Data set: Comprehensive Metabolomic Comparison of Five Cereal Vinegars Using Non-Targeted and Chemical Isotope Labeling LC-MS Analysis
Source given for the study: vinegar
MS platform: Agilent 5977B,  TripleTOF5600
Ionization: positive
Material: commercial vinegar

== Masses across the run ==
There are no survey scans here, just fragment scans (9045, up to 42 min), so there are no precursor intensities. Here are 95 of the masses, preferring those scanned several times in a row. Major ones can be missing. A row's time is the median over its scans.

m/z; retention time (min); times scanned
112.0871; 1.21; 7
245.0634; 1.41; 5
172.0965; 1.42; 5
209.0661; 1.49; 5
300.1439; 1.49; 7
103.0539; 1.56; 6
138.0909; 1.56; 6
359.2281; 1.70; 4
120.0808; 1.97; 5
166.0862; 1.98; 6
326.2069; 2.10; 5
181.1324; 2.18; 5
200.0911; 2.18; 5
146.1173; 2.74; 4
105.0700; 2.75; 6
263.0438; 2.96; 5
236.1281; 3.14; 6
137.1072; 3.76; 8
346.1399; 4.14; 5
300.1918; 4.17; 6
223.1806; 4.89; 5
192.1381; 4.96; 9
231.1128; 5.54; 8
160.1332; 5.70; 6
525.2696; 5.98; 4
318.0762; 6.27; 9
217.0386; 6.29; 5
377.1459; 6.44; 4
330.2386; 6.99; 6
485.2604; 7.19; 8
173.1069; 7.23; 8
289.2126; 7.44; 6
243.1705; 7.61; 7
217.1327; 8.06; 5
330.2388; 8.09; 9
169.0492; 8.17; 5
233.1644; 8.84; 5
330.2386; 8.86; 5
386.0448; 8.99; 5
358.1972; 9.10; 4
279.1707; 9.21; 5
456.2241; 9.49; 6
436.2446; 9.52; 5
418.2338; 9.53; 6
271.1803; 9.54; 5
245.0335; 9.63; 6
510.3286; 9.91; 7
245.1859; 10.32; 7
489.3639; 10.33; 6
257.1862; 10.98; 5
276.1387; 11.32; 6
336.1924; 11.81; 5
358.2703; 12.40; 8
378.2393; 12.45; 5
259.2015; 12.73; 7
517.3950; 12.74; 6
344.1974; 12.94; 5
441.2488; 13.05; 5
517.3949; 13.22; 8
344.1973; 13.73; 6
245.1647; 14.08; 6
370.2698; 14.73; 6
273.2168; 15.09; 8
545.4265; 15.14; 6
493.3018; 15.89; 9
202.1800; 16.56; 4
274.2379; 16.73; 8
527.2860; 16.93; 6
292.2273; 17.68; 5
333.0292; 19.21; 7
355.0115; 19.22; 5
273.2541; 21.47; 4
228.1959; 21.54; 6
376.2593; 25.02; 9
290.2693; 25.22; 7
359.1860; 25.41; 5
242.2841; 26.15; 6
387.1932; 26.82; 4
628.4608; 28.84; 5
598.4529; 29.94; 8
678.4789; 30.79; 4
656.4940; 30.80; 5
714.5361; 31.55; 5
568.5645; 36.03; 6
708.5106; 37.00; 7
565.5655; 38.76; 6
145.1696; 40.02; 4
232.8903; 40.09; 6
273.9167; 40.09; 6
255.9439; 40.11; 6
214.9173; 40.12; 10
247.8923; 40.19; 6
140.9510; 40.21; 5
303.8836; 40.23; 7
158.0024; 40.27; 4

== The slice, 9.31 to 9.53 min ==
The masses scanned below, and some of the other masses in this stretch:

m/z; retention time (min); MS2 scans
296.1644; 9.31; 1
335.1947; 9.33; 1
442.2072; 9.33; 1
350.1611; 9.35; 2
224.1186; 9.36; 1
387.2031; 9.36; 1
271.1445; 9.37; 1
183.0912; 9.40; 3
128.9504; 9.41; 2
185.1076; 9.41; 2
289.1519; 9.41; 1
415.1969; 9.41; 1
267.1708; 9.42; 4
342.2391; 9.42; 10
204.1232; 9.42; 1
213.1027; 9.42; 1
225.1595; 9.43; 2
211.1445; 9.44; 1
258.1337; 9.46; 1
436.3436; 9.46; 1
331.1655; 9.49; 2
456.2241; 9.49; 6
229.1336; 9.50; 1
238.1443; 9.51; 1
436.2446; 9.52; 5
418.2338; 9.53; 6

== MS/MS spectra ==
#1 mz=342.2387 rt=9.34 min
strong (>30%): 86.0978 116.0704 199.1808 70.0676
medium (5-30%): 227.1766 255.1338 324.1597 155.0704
Composition C17H32N3O4+; not identified further. Confidence 1.00. Class: Carboxylic acids and derivatives.
Fragment ions: 116.0704 = C5H10NO2+ | 155.0704 = C8H11O3+ | 199.1808 = C11H23N2O+ | 227.1766 = C12H23N2O2+ | 255.1338 = C12H19N2O4+

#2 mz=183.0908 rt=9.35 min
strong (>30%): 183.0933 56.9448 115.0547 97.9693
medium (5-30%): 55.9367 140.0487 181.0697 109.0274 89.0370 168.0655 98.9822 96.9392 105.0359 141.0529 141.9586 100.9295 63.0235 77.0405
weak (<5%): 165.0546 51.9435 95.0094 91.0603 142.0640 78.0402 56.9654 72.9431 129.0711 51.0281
Ion formula probably C12H11N2+. The call may need more than this one scan. Much of the strong signal is not assigned to this ion.

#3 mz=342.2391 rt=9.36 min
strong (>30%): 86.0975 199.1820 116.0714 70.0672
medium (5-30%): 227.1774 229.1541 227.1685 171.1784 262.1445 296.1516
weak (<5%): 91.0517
[M+H]+ of C17H31N3O4; a weak lead is Ile-Ile-Pro, CCC(C)C(N)C(=O)NC(C(=O)N1CCCC1C(=O)O)C(C)CC or something close to it. Confidence 0.52. Class: Carboxylic acids and derivatives.
Fragment ions: 86.0975 = C5H12N+ | 116.0714 = C5H10NO2+ | 199.1820 = C11H23N2O+ | 227.1774 = C12H23N2O2+ | 229.1541 = C11H21N2O3+
Candidates for C17H31N3O4 [M+H]+, with the chance of each: Ile-Ile-Pro, CCC(C)C(N)C(=O)NC(C(=O)N1CCCC1C(=O)O)C(C)CC: 0.13 | Ile-Leu-Pro, CCC(C)C(N)C(=O)NC(CC(C)C)C(=O)N1CCCC1C(=O)O: 0.08 | Leu-Ile-Pro, CCC(C)C(NC(=O)C(N)CC(C)C)C(=O)N1CCCC1C(=O)O: 0.05 | Leu-Leu-Pro, CC(C)CC(N)C(=O)NC(CC(C)C)C(=O)N1CCCC1C(=O)O: 0.05 | other: 0.69

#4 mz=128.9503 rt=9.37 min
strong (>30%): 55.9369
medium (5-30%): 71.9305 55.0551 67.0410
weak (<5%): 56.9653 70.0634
Likely inorganic or metal-containing ion. Confidence 0.80.

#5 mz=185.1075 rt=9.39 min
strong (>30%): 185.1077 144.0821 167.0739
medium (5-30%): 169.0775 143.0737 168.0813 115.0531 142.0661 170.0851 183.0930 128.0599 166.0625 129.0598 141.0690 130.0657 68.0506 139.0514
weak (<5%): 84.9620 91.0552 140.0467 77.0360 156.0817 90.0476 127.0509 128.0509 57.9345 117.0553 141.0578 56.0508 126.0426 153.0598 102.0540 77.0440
Composition C12H13N2+; not identified further. Confidence 1.00.
Fragment ions: 68.0506 = C4H6N+ | 91.0552 = C7H7+ | 130.0657 = C9H8N+ | 141.0690 = C11H9+ | 142.0661 = C10H8N+ | 143.0737 = C10H9N+• | 144.0821 = C10H10N+ | 156.0817 = C11H10N+ | 167.0739 = C12H9N+• | 168.0813 = C12H10N+ | 169.0775 = C11H9N2+ | 170.0851 = C11H10N2+• | 185.1077 = precursor

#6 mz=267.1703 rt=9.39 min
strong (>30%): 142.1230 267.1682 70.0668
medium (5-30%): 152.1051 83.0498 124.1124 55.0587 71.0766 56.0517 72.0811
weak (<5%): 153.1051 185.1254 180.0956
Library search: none. No formula scored well. Low-mass fragments fit 124.1124 C8H14N+, 83.0498 C5H7O+, 72.0811 C4H10N+.

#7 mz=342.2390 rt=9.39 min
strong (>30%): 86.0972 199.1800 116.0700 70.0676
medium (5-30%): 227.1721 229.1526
[M+H]+ of C17H31N3O4; a weak lead is Ile-Ile-Pro, CCC(C)C(N)C(=O)NC(C(=O)N1CCCC1C(=O)O)C(C)CC or something close to it. Confidence 0.53. Class: Carboxylic acids and derivatives.
Fragment ions: 86.0972 = C5H12N+ | 116.0700 = C5H10NO2+ | 199.1800 = C11H23N2O+
Candidates for C17H31N3O4 [M+H]+, with the chance of each: Ile-Ile-Pro, CCC(C)C(N)C(=O)NC(C(=O)N1CCCC1C(=O)O)C(C)CC: 0.13 | Ile-Leu-Pro, CCC(C)C(N)C(=O)NC(CC(C)C)C(=O)N1CCCC1C(=O)O: 0.08 | Leu-Ile-Pro, CCC(C)C(NC(=O)C(N)CC(C)C)C(=O)N1CCCC1C(=O)O: 0.05 | Leu-Leu-Pro, CC(C)CC(N)C(=O)NC(CC(C)C)C(=O)N1CCCC1C(=O)O: 0.05 | other: 0.69

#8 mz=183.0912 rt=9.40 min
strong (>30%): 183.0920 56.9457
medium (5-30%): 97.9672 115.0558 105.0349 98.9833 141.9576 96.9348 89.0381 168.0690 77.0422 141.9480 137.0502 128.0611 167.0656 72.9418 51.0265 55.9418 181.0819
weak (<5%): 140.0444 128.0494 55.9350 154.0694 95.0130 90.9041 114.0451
Ion formula probably C12H11N2+. The call may need more than this one scan. Much of the strong signal is not assigned to this ion.

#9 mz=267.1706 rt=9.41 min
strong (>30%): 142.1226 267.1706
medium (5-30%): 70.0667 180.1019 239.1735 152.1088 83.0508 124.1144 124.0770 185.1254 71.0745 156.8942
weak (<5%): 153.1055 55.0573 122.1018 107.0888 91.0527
Likely formula C14H22N2O3 ([M+H]+, ion C14H23N2O3+). This scan alone may not settle the call. Confidence 0.77.
Fragment ions: 124.0770 = C7H10NO+ | 142.1226 = C8H16NO+ | 180.1019 = C10H14NO2+ | 267.1706 = precursor
Candidates for C14H22N2O3 [M+H]+, with the chance of each: CC(C)C1C(=O)N2CCCC2C(=O)N1C1CCOC1: 0.36 | other: 0.64

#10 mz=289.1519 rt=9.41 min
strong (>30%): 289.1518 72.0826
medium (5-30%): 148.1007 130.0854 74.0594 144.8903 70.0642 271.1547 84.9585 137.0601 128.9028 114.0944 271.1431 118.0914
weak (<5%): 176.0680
Likely formula C14H22N2O3 ([M+Na]+, ion C14H22N2NaO3+). This ion alone may not settle the call. Confidence 0.77.
Fragment ions: 70.0642 = C4H8N+ | 74.0594 = C3H8NO+ | 130.0854 = C6H12NO2+ | 137.0601 = C8H9O2+ | 148.1007 = C9H12N2+• | 176.0680 = C8H11NNaO2+ | 271.1431 = C14H20N2NaO2+ | 289.1518 = precursor

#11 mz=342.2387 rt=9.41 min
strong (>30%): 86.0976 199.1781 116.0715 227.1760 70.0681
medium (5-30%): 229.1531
[M+H]+ of C17H31N3O4; a weak lead is Ile-Ile-Pro, CCC(C)C(N)C(=O)NC(C(=O)N1CCCC1C(=O)O)C(C)CC or something close to it. Confidence 0.53.
Fragment ions: 86.0976 = C5H12N+ | 116.0715 = C5H10NO2+ | 227.1760 = C12H23N2O2+
Candidates for C17H31N3O4 [M+H]+, with the chance of each: Ile-Ile-Pro, CCC(C)C(N)C(=O)NC(C(=O)N1CCCC1C(=O)O)C(C)CC: 0.13 | Ile-Leu-Pro, CCC(C)C(N)C(=O)NC(CC(C)C)C(=O)N1CCCC1C(=O)O: 0.08 | Leu-Ile-Pro, CCC(C)C(NC(=O)C(N)CC(C)C)C(=O)N1CCCC1C(=O)O: 0.05 | Leu-Leu-Pro, CC(C)CC(N)C(=O)NC(CC(C)C)C(=O)N1CCCC1C(=O)O: 0.05 | other: 0.69

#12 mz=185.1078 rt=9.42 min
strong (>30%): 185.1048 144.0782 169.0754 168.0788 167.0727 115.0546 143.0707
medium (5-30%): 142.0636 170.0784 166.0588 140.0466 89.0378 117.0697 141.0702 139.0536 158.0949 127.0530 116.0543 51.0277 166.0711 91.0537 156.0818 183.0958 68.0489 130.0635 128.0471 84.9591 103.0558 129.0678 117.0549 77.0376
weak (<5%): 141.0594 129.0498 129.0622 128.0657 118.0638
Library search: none. No formula scored well. Low-mass fragments fit 156.0818 C11H10N+, 141.0702 C11H9+, 117.0697 C9H9+, 115.0546 C9H7+.

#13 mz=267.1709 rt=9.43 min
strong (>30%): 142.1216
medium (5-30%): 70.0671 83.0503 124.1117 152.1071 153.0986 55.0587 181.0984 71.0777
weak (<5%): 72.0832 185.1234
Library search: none. No formula scored well. Low-mass fragments fit 124.1117 C8H14N+, 83.0503 C5H7O+.

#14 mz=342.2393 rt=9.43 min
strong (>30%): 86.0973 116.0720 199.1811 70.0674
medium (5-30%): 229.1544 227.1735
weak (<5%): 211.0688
[M+H]+ of C17H31N3O4; a weak lead is Ile-Ile-Pro, CCC(C)C(N)C(=O)NC(C(=O)N1CCCC1C(=O)O)C(C)CC or something close to it. Confidence 0.53. Class: Carboxylic acids and derivatives.
Fragment ions: 86.0973 = C5H12N+ | 116.0720 = C5H10NO2+ | 199.1811 = C11H23N2O+ | 229.1544 = C11H21N2O3+
Candidates for C17H31N3O4 [M+H]+, with the chance of each: Ile-Ile-Pro, CCC(C)C(N)C(=O)NC(C(=O)N1CCCC1C(=O)O)C(C)CC: 0.13 | Ile-Leu-Pro, CCC(C)C(N)C(=O)NC(CC(C)C)C(=O)N1CCCC1C(=O)O: 0.08 | Leu-Ile-Pro, CCC(C)C(NC(=O)C(N)CC(C)C)C(=O)N1CCCC1C(=O)O: 0.05 | Leu-Leu-Pro, CC(C)CC(N)C(=O)NC(CC(C)C)C(=O)N1CCCC1C(=O)O: 0.05 | other: 0.69

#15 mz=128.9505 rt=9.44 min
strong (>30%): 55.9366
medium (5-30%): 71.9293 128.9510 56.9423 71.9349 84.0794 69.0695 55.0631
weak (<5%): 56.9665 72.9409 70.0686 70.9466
Likely inorganic or metal-containing ion. Confidence 0.80.

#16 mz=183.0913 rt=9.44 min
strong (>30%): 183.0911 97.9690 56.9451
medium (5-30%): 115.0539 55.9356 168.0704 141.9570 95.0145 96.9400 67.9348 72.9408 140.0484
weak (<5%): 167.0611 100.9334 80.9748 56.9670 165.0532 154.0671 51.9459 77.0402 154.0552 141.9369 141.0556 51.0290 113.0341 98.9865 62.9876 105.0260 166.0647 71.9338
Ion formula probably C12H11N2+. The call may need more than this one scan.

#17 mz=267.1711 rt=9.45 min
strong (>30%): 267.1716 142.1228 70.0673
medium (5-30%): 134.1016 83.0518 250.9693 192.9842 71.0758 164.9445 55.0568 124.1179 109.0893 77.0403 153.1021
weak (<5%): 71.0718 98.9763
Ion formula probably C14H23N2O3+. This scan alone may not settle the call.

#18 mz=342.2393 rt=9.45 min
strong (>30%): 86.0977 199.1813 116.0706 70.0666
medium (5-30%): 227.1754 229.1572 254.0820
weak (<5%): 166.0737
[M+H]+ of C17H31N3O4; a weak lead is Ile-Ile-Pro, CCC(C)C(N)C(=O)NC(C(=O)N1CCCC1C(=O)O)C(C)CC or something close to it. Confidence 0.53. Class: Carboxylic acids and derivatives.
Fragment ions: 86.0977 = C5H12N+ | 116.0706 = C5H10NO2+ | 199.1813 = C11H23N2O+ | 227.1754 = C12H23N2O2+
Candidates for C17H31N3O4 [M+H]+, with the chance of each: Ile-Ile-Pro, CCC(C)C(N)C(=O)NC(C(=O)N1CCCC1C(=O)O)C(C)CC: 0.13 | Ile-Leu-Pro, CCC(C)C(N)C(=O)NC(CC(C)C)C(=O)N1CCCC1C(=O)O: 0.08 | Leu-Ile-Pro, CCC(C)C(NC(=O)C(N)CC(C)C)C(=O)N1CCCC1C(=O)O: 0.05 | Leu-Leu-Pro, CC(C)CC(N)C(=O)NC(CC(C)C)C(=O)N1CCCC1C(=O)O: 0.05 | other: 0.69

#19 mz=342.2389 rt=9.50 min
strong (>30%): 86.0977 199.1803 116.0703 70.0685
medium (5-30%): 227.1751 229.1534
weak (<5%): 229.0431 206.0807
[M+H]+ of C17H31N3O4; a weak lead is Ile-Ile-Pro, CCC(C)C(N)C(=O)NC(C(=O)N1CCCC1C(=O)O)C(C)CC or something close to it. Confidence 0.53. Class: Carboxylic acids and derivatives.
Fragment ions: 86.0977 = C5H12N+ | 116.0703 = C5H10NO2+ | 199.1803 = C11H23N2O+ | 227.1751 = C12H23N2O2+
Candidates for C17H31N3O4 [M+H]+, with the chance of each: Ile-Ile-Pro, CCC(C)C(N)C(=O)NC(C(=O)N1CCCC1C(=O)O)C(C)CC: 0.13 | Ile-Leu-Pro, CCC(C)C(N)C(=O)NC(CC(C)C)C(=O)N1CCCC1C(=O)O: 0.08 | Leu-Ile-Pro, CCC(C)C(NC(=O)C(N)CC(C)C)C(=O)N1CCCC1C(=O)O: 0.05 | Leu-Leu-Pro, CC(C)CC(N)C(=O)NC(CC(C)C)C(=O)N1CCCC1C(=O)O: 0.05 | other: 0.69

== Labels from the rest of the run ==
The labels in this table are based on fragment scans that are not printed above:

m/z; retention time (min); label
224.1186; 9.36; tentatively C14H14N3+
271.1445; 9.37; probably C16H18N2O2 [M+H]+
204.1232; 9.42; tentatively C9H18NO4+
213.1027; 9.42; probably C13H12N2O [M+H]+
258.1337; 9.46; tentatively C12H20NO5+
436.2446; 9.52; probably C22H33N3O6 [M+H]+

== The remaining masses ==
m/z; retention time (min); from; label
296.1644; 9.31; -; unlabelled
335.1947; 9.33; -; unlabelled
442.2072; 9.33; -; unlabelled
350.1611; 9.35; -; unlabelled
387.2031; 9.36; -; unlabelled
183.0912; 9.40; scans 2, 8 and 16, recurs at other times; tentatively C12H11N2+ (the spectrum may be mixed) (perhaps background, or a peak's tail)
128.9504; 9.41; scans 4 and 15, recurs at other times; probably an inorganic or metal-containing ion (perhaps background, or a peak's tail)
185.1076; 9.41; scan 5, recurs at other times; C12H13N2+ (perhaps background, or a peak's tail)
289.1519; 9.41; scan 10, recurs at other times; probably C14H22N2O3 [M+Na]+ (perhaps background, or a peak's tail)
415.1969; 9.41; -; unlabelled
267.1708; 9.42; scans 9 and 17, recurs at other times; probably C14H22N2O3 [M+H]+ (perhaps background, or a peak's tail)
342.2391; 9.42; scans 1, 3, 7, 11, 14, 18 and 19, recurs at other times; tentatively Ile-Ile-Pro or an isomer, C17H31N3O4 [M+H]+ (perhaps background, or a peak's tail)
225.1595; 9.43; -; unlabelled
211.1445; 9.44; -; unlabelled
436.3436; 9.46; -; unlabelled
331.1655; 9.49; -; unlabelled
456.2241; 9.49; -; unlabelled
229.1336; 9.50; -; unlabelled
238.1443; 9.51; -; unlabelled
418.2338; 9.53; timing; probably [M+H-H2O]+ of the molecule that gives 436.2446 (C22H33N3O6)

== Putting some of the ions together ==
- At 9.52 min, 2 masses probably come from one molecule, C22H33N3O6: 436.2446 [M+H]+ and 418.2338 [M+H-H2O]+.